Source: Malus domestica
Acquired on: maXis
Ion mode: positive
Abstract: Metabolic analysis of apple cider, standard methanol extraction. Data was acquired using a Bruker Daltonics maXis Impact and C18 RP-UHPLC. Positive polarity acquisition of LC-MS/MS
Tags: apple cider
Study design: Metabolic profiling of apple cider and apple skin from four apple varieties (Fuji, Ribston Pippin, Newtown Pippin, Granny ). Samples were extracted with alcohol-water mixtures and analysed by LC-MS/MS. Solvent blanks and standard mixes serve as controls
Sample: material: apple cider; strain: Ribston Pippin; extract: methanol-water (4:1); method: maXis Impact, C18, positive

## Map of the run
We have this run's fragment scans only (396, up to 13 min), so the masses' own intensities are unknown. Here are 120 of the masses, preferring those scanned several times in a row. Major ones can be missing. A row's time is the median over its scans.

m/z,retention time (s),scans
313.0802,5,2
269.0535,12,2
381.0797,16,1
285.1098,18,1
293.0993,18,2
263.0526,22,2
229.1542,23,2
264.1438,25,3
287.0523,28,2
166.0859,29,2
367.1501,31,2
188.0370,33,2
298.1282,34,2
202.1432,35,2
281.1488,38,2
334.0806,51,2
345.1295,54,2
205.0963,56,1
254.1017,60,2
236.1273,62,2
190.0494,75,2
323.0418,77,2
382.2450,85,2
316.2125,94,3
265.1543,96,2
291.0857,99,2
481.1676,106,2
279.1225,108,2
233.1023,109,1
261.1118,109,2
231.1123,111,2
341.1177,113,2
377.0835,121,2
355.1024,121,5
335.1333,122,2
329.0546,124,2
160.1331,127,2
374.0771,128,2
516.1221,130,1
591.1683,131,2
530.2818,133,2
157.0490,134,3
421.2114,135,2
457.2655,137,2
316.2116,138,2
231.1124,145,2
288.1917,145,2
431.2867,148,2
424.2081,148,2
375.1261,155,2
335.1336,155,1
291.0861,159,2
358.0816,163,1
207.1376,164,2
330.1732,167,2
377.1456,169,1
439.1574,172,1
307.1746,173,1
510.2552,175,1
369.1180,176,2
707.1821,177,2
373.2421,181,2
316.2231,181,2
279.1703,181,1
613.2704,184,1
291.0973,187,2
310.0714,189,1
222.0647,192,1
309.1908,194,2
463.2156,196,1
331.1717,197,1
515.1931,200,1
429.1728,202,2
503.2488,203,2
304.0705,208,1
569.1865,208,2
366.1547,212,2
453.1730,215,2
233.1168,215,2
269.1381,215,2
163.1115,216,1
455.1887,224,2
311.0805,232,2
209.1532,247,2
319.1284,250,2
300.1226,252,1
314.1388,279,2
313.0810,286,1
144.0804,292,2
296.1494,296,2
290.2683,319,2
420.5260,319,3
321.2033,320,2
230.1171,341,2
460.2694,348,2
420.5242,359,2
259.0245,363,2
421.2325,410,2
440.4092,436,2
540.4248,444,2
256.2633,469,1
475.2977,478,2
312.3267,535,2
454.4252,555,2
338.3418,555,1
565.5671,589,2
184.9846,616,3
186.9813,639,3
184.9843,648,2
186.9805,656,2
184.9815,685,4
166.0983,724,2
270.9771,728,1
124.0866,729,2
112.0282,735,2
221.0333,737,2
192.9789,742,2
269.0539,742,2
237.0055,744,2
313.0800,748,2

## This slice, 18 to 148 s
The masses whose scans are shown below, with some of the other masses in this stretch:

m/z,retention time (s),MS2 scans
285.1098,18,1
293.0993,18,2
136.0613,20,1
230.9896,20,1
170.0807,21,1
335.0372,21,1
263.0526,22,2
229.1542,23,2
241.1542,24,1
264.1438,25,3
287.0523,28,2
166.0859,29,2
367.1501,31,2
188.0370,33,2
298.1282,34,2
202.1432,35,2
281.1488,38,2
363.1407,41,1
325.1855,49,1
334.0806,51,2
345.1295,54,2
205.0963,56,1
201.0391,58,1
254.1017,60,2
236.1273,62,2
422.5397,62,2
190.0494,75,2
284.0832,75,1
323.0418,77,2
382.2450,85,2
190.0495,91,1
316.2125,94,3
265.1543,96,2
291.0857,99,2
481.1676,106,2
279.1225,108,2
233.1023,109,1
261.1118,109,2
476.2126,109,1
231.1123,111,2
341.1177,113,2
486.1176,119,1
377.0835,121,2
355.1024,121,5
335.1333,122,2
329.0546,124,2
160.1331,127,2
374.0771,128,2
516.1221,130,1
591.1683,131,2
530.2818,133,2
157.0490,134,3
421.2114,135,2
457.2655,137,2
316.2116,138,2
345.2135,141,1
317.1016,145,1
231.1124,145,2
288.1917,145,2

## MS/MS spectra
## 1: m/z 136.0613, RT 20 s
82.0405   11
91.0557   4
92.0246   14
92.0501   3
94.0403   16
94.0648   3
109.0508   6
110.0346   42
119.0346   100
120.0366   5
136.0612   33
The ion is C5H6N5+. Estimated probability 1.00. Class: Imidazopyrimidines.
Annotated peaks: 82.0405 C3H4N3+ (loss of C2H2N2) | 92.0246 C4H2N3+ (loss of CH4N2) | 94.0403 C4H4N3+ (loss of CH2N2) | 109.0508 C4H5N4+ (loss of HCN) | 119.0346 C5H3N4+ (loss of NH3) | 136.0612 C5H6N5+ precursor

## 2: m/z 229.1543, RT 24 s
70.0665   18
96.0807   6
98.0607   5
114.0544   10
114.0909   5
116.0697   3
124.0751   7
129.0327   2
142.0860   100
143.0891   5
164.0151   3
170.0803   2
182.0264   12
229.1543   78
Tentatively Tmap, CC(C(=O)N1CCCC1C(=O)[O-])[N+](C)(C)C (C11H21N2O3, [M]+). Estimated probability 0.65.
Annotated peaks: 96.0807 C6H10N+ (loss of C5H11NO3) | 98.0607 C5H8NO+ (loss of C6H13NO2) | 114.0544 C5H8NO2+ (loss of C6H13NO) | 114.0909 C6H12NO+ (loss of C5H9NO2) | 124.0751 C7H10NO+ (loss of C4H11NO2) | 142.0860 C7H12NO2+ (loss of C4H9NO) | 229.1543 C11H21N2O3+ precursor
Structure candidates for C11H20N2O3 [M]+, most likely first: Tmap, CC(C(=O)N1CCCC1C(=O)[O-])[N+](C)(C)C: 0.65 | none of these: 0.35

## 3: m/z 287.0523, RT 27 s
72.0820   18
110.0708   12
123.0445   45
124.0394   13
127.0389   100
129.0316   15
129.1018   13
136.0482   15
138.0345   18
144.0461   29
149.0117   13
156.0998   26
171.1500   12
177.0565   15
By mass alone: 129.1018 C6H13N2O+, 127.0389 C6H7O3+, 124.0394 C6H6NO2+, 123.0445 C7H7O2+, 110.0708 C5H8N3+.

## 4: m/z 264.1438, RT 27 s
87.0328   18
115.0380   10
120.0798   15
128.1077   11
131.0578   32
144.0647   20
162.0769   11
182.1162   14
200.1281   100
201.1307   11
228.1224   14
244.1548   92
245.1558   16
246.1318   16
Ion C11H22NO6+, likely [M+H]+ of C11H21NO6; structure open. Estimated probability 0.92. Class: Carboxylic acids and derivatives. A better scan would help confirm this.
Annotated peaks: 115.0380 C5H7O3+ (loss of C6H15NO3) | 120.0798 C8H10N+ | 128.1077 C7H14NO+ (loss of C4H8O5) | 144.0647 C6H10NO3+ (loss of C5H12O3) | 200.1281 C10H18NO3+ (loss of CH2O2 + H2O) | 228.1224 C11H18NO4+ (loss of 2 H2O)
Structure candidates for C11H21NO6 [M+H]+, most likely first: CC(C)CC(NCC(=O)C(O)C(O)CO)C(=O)O: 0.17 | CC(C)CC(NCC1(O)OCC(O)C1O)C(=O)O (in silico): 0.15 | none of these: 0.68

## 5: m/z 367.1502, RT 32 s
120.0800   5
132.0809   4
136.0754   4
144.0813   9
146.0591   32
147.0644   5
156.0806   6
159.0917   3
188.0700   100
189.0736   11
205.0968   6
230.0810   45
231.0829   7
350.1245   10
Ion C17H23N2O7+, likely [M+H]+ of C17H22N2O7; structure open. Estimated probability 0.98.
Annotated peaks: 120.0800 C8H10N+ | 132.0809 C9H10N+ | 136.0754 C8H10NO+ | 144.0813 C10H10N+ | 146.0591 C9H8NO+ | 156.0806 C11H10N+ | 188.0700 C11H10NO2+ (loss of C6H13NO5) | 205.0968 C11H13N2O2+ (loss of C6H10O5) | 230.0810 C13H12NO3+ (loss of C4H11NO4) | 350.1245 C17H20NO7+ (loss of NH3)
Structure candidates for C17H22N2O7 [M+H]+, most likely first: Tryptophan 2-C-mannoside, NC(Cc1c(C2OC(CO)C(O)C(O)C2O)[nH]c2ccccc12)C(=O)O: 0.29 | 1-beta-D-Glucopyranosyl-L-tryptophan, NC(Cc1cn(C2OC(CO)C(O)C(O)C2O)c2ccccc12)C(=O)O: 0.09 | NC(Cc1c[nH]c2ccccc12)C(=O)OC1C(O)OC(CO)C(O)C1O: 0.04 | none of these: 0.58

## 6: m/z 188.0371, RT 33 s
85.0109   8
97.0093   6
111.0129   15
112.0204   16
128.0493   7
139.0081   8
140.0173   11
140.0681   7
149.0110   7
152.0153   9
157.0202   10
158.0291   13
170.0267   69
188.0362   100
Ion formula probably C7H10NO3S+. This spectrum alone may not be enough to confirm it. Estimated probability 0.80.
Annotated peaks: 85.0109 C4H5S+ (loss of C3H5NO3) | 111.0129 C5H5NS+• | 112.0204 C5H6NS+ (loss of C2H4O3) | 139.0081 C6H5NOS+• | 152.0153 C7H6NOS+ (loss of 2 H2O) | 170.0267 C7H8NO2S+ (loss of H2O) | 188.0362 C7H10NO3S+ precursor
Structure candidates for C7H9NO3S [M+H]+, most likely first: 5-(2-hydroxyethyl)-4-methyl-1,3-thiazole-2-carboxylic acid, Cc1nc(C(=O)O)sc1CCO: 0.13 | none of these: 0.87

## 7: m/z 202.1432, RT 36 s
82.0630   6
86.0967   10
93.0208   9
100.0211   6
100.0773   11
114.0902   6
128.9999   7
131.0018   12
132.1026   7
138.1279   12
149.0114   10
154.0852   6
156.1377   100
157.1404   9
Ion C10H20NO3+, likely [M+H]+ of C10H19NO3; structure open. Estimated probability 0.92. Class: Carboxylic acids and derivatives. A better scan would help confirm this.
Annotated peaks: 86.0967 C5H12N+ (loss of C5H8O3) | 114.0902 C6H12NO+ (loss of C4H8O2) | 132.1026 C6H14NO2+ (loss of C4H6O) | 138.1279 C9H16N+ (loss of CH2O2 + H2O) | 154.0852 C8H12NO2+ | 156.1377 C9H18NO+ (loss of CH2O2)
Structure candidates for C10H19NO3 [M+H]+, most likely first: CC(=O)C(C)NC(CC(C)C)C(=O)O (in silico): 0.08 | 4-methyl-2-(2-oxobutylamino)pentanoic acid, CCC(=O)CNC(CC(C)C)C(=O)O: 0.03 | none of these: 0.89

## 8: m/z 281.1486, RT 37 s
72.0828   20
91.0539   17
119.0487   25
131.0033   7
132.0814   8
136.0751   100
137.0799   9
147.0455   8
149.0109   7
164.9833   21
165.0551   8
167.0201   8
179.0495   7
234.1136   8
Ion C14H21N2O4+, likely [M+H]+ of C14H20N2O4; structure open. Estimated probability 0.90.
Annotated peaks: 91.0539 C7H7+ (loss of C7H14N2O4) | 119.0487 C8H7O+ (loss of C6H14N2O3) | 132.0814 C9H10N+ (loss of C5H11NO4) | 136.0751 C8H10NO+ (loss of C6H11NO3) | 165.0551 C9H9O3+ (loss of C5H12N2O)
Structure candidates for C14H20N2O4 [M+H]+, most likely first: CCCC(N)C(=O)NC(Cc1ccc(O)cc1)C(=O)O: 0.11 | Tyrosyl-Valine, CC(C)C(NC(=O)C(N)Cc1ccc(O)cc1)C(=O)O: 0.05 | CCC(CN)C(=O)NC(Cc1ccc(O)cc1)C(=O)O: 0.03 | none of these: 0.81

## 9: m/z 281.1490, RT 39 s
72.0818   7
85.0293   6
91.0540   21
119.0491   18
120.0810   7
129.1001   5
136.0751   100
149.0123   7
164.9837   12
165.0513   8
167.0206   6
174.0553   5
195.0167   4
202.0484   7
Ion C14H21N2O4+, likely [M+H]+ of C14H20N2O4; structure open. A better scan would help confirm this. Estimated probability 0.80.
Annotated peaks: 91.0540 C7H7+ (loss of C7H14N2O4) | 119.0491 C8H7O+ (loss of C6H14N2O3) | 120.0810 C8H10N+ (loss of C6H11NO4) | 136.0751 C8H10NO+ (loss of C6H11NO3)

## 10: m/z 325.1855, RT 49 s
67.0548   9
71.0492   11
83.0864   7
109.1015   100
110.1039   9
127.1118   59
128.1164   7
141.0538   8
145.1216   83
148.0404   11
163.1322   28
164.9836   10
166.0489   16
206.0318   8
Ion C14H29O8+, likely [M+H]+ of C14H28O8; structure open. Estimated probability 0.97. Class: Fatty Acyls.
Annotated peaks: 67.0548 C5H7+ | 71.0492 C4H7O+ | 109.1015 C8H13+ | 127.1118 C8H15O+ (loss of C6H14O7) | 141.0538 C7H9O3+ | 145.1216 C8H17O2+ (loss of C6H12O6) | 163.1322 C8H19O3+ (loss of C6H10O5)

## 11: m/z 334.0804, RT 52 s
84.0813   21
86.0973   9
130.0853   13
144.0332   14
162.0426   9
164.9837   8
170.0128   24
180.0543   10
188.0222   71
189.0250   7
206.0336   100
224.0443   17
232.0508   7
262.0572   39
Likely metal adduct ion. Estimated probability 0.51.

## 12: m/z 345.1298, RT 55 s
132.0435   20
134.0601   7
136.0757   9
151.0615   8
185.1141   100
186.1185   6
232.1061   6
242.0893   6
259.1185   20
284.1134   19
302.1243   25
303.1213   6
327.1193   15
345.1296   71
Precursor loses H2O to 327.1193, HNCO to 302.1243. By mass alone: 136.0757 C8H10NO+.

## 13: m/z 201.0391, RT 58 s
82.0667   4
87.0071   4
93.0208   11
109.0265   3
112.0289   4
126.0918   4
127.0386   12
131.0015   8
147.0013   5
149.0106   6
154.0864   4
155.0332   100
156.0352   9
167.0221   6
Ion C8H9O6+, likely [M+H]+ of C8H8O6; structure open. Estimated probability 0.95.
Annotated peaks: 87.0071 C3H3O3+ (loss of C5H6O3) | 127.0386 C6H7O3+ (loss of C2H2O3) | 155.0332 C7H7O4+ (loss of CH2O2)
Structure candidates for C8H8O6 [M+H]+, most likely first: Cc1cc(=O)c(O)c(C(O)C(=O)O)o1 (in silico): 0.07 | none of these: 0.93

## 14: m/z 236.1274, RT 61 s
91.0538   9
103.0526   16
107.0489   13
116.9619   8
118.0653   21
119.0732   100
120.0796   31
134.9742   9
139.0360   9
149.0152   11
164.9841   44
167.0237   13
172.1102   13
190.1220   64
Ion C13H18NO3+, likely [M+H]+ of C13H17NO3; structure open. Estimated probability 0.93. Class: Carboxylic acids and derivatives. A better scan would help confirm this.
Annotated peaks: 91.0538 C7H7+ (loss of C6H11NO3) | 107.0489 C7H7O+ (loss of C6H11NO2) | 118.0653 C8H8N+ (loss of C5H10O3) | 119.0732 C8H9N+• | 120.0796 C8H10N+ (loss of C5H8O3) | 190.1220 C12H16NO+ (loss of CH2O2)
Structure candidates for C13H17NO3 [M+H]+, most likely first: CC(=O)C(C)NC(Cc1ccccc1)C(=O)O (in silico): 0.17 | none of these: 0.83

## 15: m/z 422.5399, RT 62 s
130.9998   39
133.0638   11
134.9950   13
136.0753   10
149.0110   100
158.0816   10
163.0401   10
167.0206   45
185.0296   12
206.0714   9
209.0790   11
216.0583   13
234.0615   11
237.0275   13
By mass alone: 158.0816 C7H12NO3+, 136.0753 C8H10NO+.

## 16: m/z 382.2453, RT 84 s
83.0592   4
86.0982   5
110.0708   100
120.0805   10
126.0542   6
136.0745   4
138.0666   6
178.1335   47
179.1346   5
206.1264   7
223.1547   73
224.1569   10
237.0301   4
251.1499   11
Ion C18H32N5O4+, likely [M+H]+ of C18H31N5O4; structure open. Estimated probability 0.97. Class: Polypeptides.
Annotated peaks: 110.0708 C5H8N3+ | 120.0805 C8H10N+ | 126.0542 C6H8NO2+ | 138.0666 C6H8N3O+ | 178.1335 C10H16N3+ | 223.1547 C11H19N4O+ (loss of C7H13NO3) | 251.1499 C12H19N4O2+ (loss of C6H13NO2)
Structure candidates for C18H31N5O4 [M+H]+, most likely first: CC(C)CC(NC(=O)C(CC(C)C)NC(=O)C(N)Cc1cnc[nH]1)C(=O)O: 0.16 | CCC(C)C(NC(=O)C(CC(C)C)NC(=O)C(N)Cc1cnc[nH]1)C(=O)O: 0.08 | CCC(C)C(NC(=O)C(NC(=O)C(N)Cc1cnc[nH]1)C(C)CC)C(=O)O: 0.08 | CCC(C)C(NC(=O)C(N)Cc1cnc[nH]1)C(=O)NC(CC(C)C)C(=O)O: 0.06 | none of these: 0.62

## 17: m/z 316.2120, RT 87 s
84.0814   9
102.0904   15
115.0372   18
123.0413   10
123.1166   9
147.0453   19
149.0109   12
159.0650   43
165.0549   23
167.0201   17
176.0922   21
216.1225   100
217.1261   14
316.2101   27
Ion C16H30NO5+, likely [M+H]+ of C16H29NO5; structure open. Estimated probability 0.80.
Annotated peaks: 84.0814 C5H10N+ | 102.0904 C5H12NO+ | 123.1166 C9H15+ (loss of C7H15NO5) | 159.0650 C7H11O4+ (loss of C9H19NO) | 165.0549 C9H9O3+ | 176.0922 C7H14NO4+ (loss of C9H16O) | 216.1225 C10H18NO4+ (loss of C6H12O) | 316.2101 C16H30NO5+ precursor
Structure candidates for C16H29NO5 [M+H]+, most likely first: COC(=O)CCC(=O)OCCN1C(C)(C)CC(O)CC1(C)C: 0.44 | C=C(CC(=O)OC)OOCCN1C(C)(C)CC(O)CC1(C)C: 0.19 | none of these: 0.37

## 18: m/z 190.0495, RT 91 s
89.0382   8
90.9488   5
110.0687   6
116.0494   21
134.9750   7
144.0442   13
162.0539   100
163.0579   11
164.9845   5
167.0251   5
Likely Kynurenic acid, O=C(O)c1cc(=O)c2ccccc2[nH]1 (C10H7NO3, [M+H]+). Estimated probability 0.78. Class: Quinolines and derivatives.
Annotated peaks: 89.0382 C7H5+ (loss of C3H3NO3) | 116.0494 C8H6N+ (loss of C2H2O3) | 144.0442 C9H6NO+ (loss of CH2O2) | 162.0539 C9H8NO2+ (loss of CO)
Structure candidates for C10H7NO3 [M+H]+, most likely first: Kynurenic acid, O=C(O)c1cc(=O)c2ccccc2[nH]1: 0.78 | 8-hydroxy-2-quinolinecarboxylic acid, O=C(O)c1ccc2cccc(O)c2n1: 0.05 | none of these: 0.17

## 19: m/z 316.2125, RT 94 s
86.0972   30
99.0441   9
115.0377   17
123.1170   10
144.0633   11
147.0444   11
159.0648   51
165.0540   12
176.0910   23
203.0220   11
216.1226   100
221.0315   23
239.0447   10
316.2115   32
Ion formula probably C16H30NO5+. A better scan would help confirm this. Estimated probability 0.72.
Annotated peaks: 86.0972 C5H12N+ | 99.0441 C5H7O2+ | 123.1170 C9H15+ (loss of C7H15NO5) | 147.0444 C9H7O2+ | 159.0648 C7H11O4+ (loss of C9H19NO) | 165.0540 C9H9O3+ | 176.0910 C7H14NO4+ (loss of C9H16O) | 216.1226 C10H18NO4+ (loss of C6H12O) | 316.2115 C16H30NO5+ precursor

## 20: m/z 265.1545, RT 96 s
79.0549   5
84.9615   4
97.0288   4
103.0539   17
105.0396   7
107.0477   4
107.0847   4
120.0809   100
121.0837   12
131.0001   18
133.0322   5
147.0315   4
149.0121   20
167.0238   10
Ion C14H21N2O3+, likely [M+H]+ of C14H20N2O3; structure open. Estimated probability 0.96. Class: Carboxylic acids and derivatives.
Annotated peaks: 79.0549 C6H7+ (loss of C8H14N2O3) | 97.0288 C5H5O2+ (loss of C9H16N2O) | 103.0539 C8H7+ (loss of C6H14N2O3) | 107.0847 C8H11+ (loss of C6H10N2O3) | 120.0809 C8H10N+ (loss of C6H11NO3)

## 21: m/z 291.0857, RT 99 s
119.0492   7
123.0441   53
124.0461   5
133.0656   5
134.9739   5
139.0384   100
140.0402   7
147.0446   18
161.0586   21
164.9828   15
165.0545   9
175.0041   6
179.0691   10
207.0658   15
Ion formula probably C15H15O6+. Another ion of the same compound would help confirm this. Estimated probability 0.58.
Annotated peaks: 119.0492 C8H7O+ (loss of C7H8O5) | 123.0441 C7H7O2+ (loss of C8H8O4) | 133.0656 C9H9O+ (loss of C6H6O5) | 139.0384 C7H7O3+ (loss of C8H8O3) | 147.0446 C9H7O2+ (loss of C6H8O4) | 161.0586 C10H9O2+ (loss of C5H6O4) | 165.0545 C9H9O3+ (loss of C6H6O3) | 179.0691 C10H11O3+ (loss of C5H4O3) | 207.0658 C11H11O4+ (loss of C4H4O2)

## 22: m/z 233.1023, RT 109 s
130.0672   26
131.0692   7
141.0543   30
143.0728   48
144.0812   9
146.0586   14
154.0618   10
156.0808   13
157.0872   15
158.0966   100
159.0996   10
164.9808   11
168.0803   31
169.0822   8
By mass alone: 141.0543 C7H9O3+.

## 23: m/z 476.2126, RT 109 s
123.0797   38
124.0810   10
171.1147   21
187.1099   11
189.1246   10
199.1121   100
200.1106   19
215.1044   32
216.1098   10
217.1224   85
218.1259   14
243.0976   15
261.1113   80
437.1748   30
Ion C21H34NO11+, likely [M+NH4]+ of C21H30O11; structure open. A better scan would help confirm this. Estimated probability 0.89.
Annotated peaks: 123.0797 C8H11O+ | 199.1121 C14H15O+ | 217.1224 C14H17O2+ | 261.1113 C15H17O4+
Structure candidates for C21H30O11 [M+NH4]+, most likely first: CC(C=CC1(O)C2(C)CC(OC3OC(CO)C(O)C(O)C3O)CC1(C)C(=O)O2)=CC(=O)O: 0.12 | CC(C=CC1(O)C2(C)CC(OCC3OC(O)C(O)C(O)C3O)CC1(C)C(=O)O2)=CC(=O)O: 0.08 | CC1C(OC2OC(CO)C(O)C(O)C2O)CCC2(C)C(O)c3ccoc3C(O)(C(=O)O)C12: 0.05 | none of these: 0.75

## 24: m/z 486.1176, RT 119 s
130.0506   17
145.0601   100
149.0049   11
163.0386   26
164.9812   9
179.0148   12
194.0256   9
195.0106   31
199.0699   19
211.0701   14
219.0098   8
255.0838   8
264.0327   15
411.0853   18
Ion C19H24N3O10S+, likely [M+H]+ of C19H23N3O10S; structure open. Estimated probability 0.95. Class: Carboxylic acids and derivatives.
Annotated peaks: 130.0506 C5H8NO3+ | 145.0601 C5H9N2O3+ | 163.0386 C9H7O3+ | 179.0148 C7H5N3OS+• | 195.0106 C9H7O3S+ | 211.0701 C9H11N2O4+ | 255.0838 C16H15OS+ | 264.0327 C12H10NO4S+ | 411.0853 C17H19N2O8S+ (loss of C2H5NO2)

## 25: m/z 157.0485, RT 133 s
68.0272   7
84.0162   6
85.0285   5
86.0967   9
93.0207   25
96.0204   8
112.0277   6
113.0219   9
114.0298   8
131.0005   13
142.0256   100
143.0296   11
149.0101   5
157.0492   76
Ion C7H9O4+, likely [M+H]+ of C7H8O4; structure open. Estimated probability 0.99. Class: Pyrans.
Annotated peaks: 85.0285 C4H5O2+ (loss of C3H4O2) | 142.0256 C6H6O4+• | 157.0492 C7H9O4+ precursor
Structure candidates for C7H8O4 [M+H]+, most likely first: 2,3-dimethoxypyran-4-one, COc1occc(=O)c1OC: 0.17 | 5-hydroxy-3-methoxy-2-methylpyran-4-one, COc1c(C)occ(O)c1=O (in silico): 0.04 | none of these: 0.79

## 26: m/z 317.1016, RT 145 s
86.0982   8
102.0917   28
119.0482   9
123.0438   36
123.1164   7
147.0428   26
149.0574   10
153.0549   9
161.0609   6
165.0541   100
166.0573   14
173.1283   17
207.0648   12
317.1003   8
Ion C17H17O6+, likely [M+H]+ of C17H16O6; structure open. Estimated probability 0.95.
Annotated peaks: 119.0482 C8H7O+ (loss of C9H10O5) | 123.0438 C7H7O2+ (loss of C10H10O4) | 153.0549 C8H9O3+ (loss of C9H8O3) | 165.0541 C9H9O3+ (loss of C8H8O3) | 207.0648 C11H11O4+ (loss of C6H6O2) | 317.1003 C17H17O6+ precursor

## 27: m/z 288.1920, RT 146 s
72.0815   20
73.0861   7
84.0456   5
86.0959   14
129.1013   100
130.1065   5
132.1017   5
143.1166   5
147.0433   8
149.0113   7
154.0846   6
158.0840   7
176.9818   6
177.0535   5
Ion C13H26N3O4+, likely [M+H]+ of C13H25N3O4; structure open. Estimated probability 0.95.
Annotated peaks: 72.0815 C4H10N+ | 86.0959 C5H12N+ | 129.1013 C6H13N2O+ (loss of C7H13NO3) | 132.1017 C6H14NO2+ (loss of C7H12N2O2) | 147.0433 C9H7O2+
Structure candidates for C13H25N3O4 [M+H]+, most likely first: Gly-Val-Leu, CC(C)CC(NC(=O)C(NC(=O)CN)C(C)C)C(=O)O: 0.32 | Gly-Val-Ile, CCC(C)C(NC(=O)C(NC(=O)CN)C(C)C)C(=O)O: 0.07 | none of these: 0.61

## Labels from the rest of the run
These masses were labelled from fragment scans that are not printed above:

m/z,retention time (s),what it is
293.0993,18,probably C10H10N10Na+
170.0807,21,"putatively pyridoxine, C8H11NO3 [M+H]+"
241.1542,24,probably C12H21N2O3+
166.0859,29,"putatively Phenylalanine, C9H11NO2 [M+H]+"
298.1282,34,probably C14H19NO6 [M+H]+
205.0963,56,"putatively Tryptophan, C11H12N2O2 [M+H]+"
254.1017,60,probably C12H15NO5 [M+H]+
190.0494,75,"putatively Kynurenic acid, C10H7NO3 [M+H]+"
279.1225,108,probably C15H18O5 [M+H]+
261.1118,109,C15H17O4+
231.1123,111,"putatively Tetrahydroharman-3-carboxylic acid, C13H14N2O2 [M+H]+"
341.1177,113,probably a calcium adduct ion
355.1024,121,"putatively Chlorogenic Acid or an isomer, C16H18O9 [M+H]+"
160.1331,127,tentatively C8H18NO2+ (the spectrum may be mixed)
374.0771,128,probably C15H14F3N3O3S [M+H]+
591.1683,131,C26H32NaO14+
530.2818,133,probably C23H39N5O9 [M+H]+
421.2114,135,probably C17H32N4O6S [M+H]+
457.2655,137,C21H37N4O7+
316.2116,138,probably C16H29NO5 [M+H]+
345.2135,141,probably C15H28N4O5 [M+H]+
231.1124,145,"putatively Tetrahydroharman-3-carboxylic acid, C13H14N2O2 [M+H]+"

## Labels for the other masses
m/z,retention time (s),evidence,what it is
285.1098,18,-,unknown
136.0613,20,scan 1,C5H6N5+
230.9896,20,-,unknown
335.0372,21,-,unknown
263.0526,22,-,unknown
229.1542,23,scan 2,"tentatively Tmap, C11H21N2O3 [M]+"
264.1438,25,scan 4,probably C11H21NO6 [M+H]+
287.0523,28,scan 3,unknown
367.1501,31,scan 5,probably C17H22N2O7 [M+H]+
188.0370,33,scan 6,tentatively C7H10NO3S+
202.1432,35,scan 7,probably C10H19NO3 [M+H]+
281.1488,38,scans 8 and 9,probably C14H20N2O4 [M+H]+
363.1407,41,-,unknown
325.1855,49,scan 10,probably C14H28O8 [M+H]+
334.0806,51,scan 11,probably a metal adduct ion
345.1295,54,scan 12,unknown
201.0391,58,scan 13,probably C8H8O6 [M+H]+
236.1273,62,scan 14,probably C13H17NO3 [M+H]+
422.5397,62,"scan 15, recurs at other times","unknown (perhaps background, or a peak's tail)"
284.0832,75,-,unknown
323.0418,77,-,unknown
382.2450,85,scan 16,probably C18H31N5O4 [M+H]+
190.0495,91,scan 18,"likely Kynurenic acid, C10H7NO3 [M+H]+"
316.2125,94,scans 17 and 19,probably C16H29NO5 [M+H]+
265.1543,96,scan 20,probably C14H20N2O3 [M+H]+
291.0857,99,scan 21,tentatively C15H15O6+
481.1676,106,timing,probably [M+Na]+ of the molecule that gives 476.2126 (C21H30O11)
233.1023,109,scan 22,unknown
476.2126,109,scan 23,probably C21H30O11 [M+NH4]+
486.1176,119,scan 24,probably C19H23N3O10S [M+H]+
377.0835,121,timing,probably [M+Na]+ of the molecule that gives 355.1024 (putatively Chlorogenic Acid or an isomer)
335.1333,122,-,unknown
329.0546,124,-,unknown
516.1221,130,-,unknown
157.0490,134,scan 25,probably C7H8O4 [M+H]+
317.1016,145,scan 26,probably C17H16O6 [M+H]+
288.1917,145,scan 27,probably C13H25N3O4 [M+H]+

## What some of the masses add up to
- At 109 s, 2 masses probably come from one molecule, C21H30O11: 476.2126 [M+NH4]+ and 481.1676 [M+Na]+.
- At 121 s, 2 masses probably come from one molecule, putatively Chlorogenic Acid or an isomer (C16H18O9): 355.1024 [M+H]+ and 377.0835 [M+Na]+.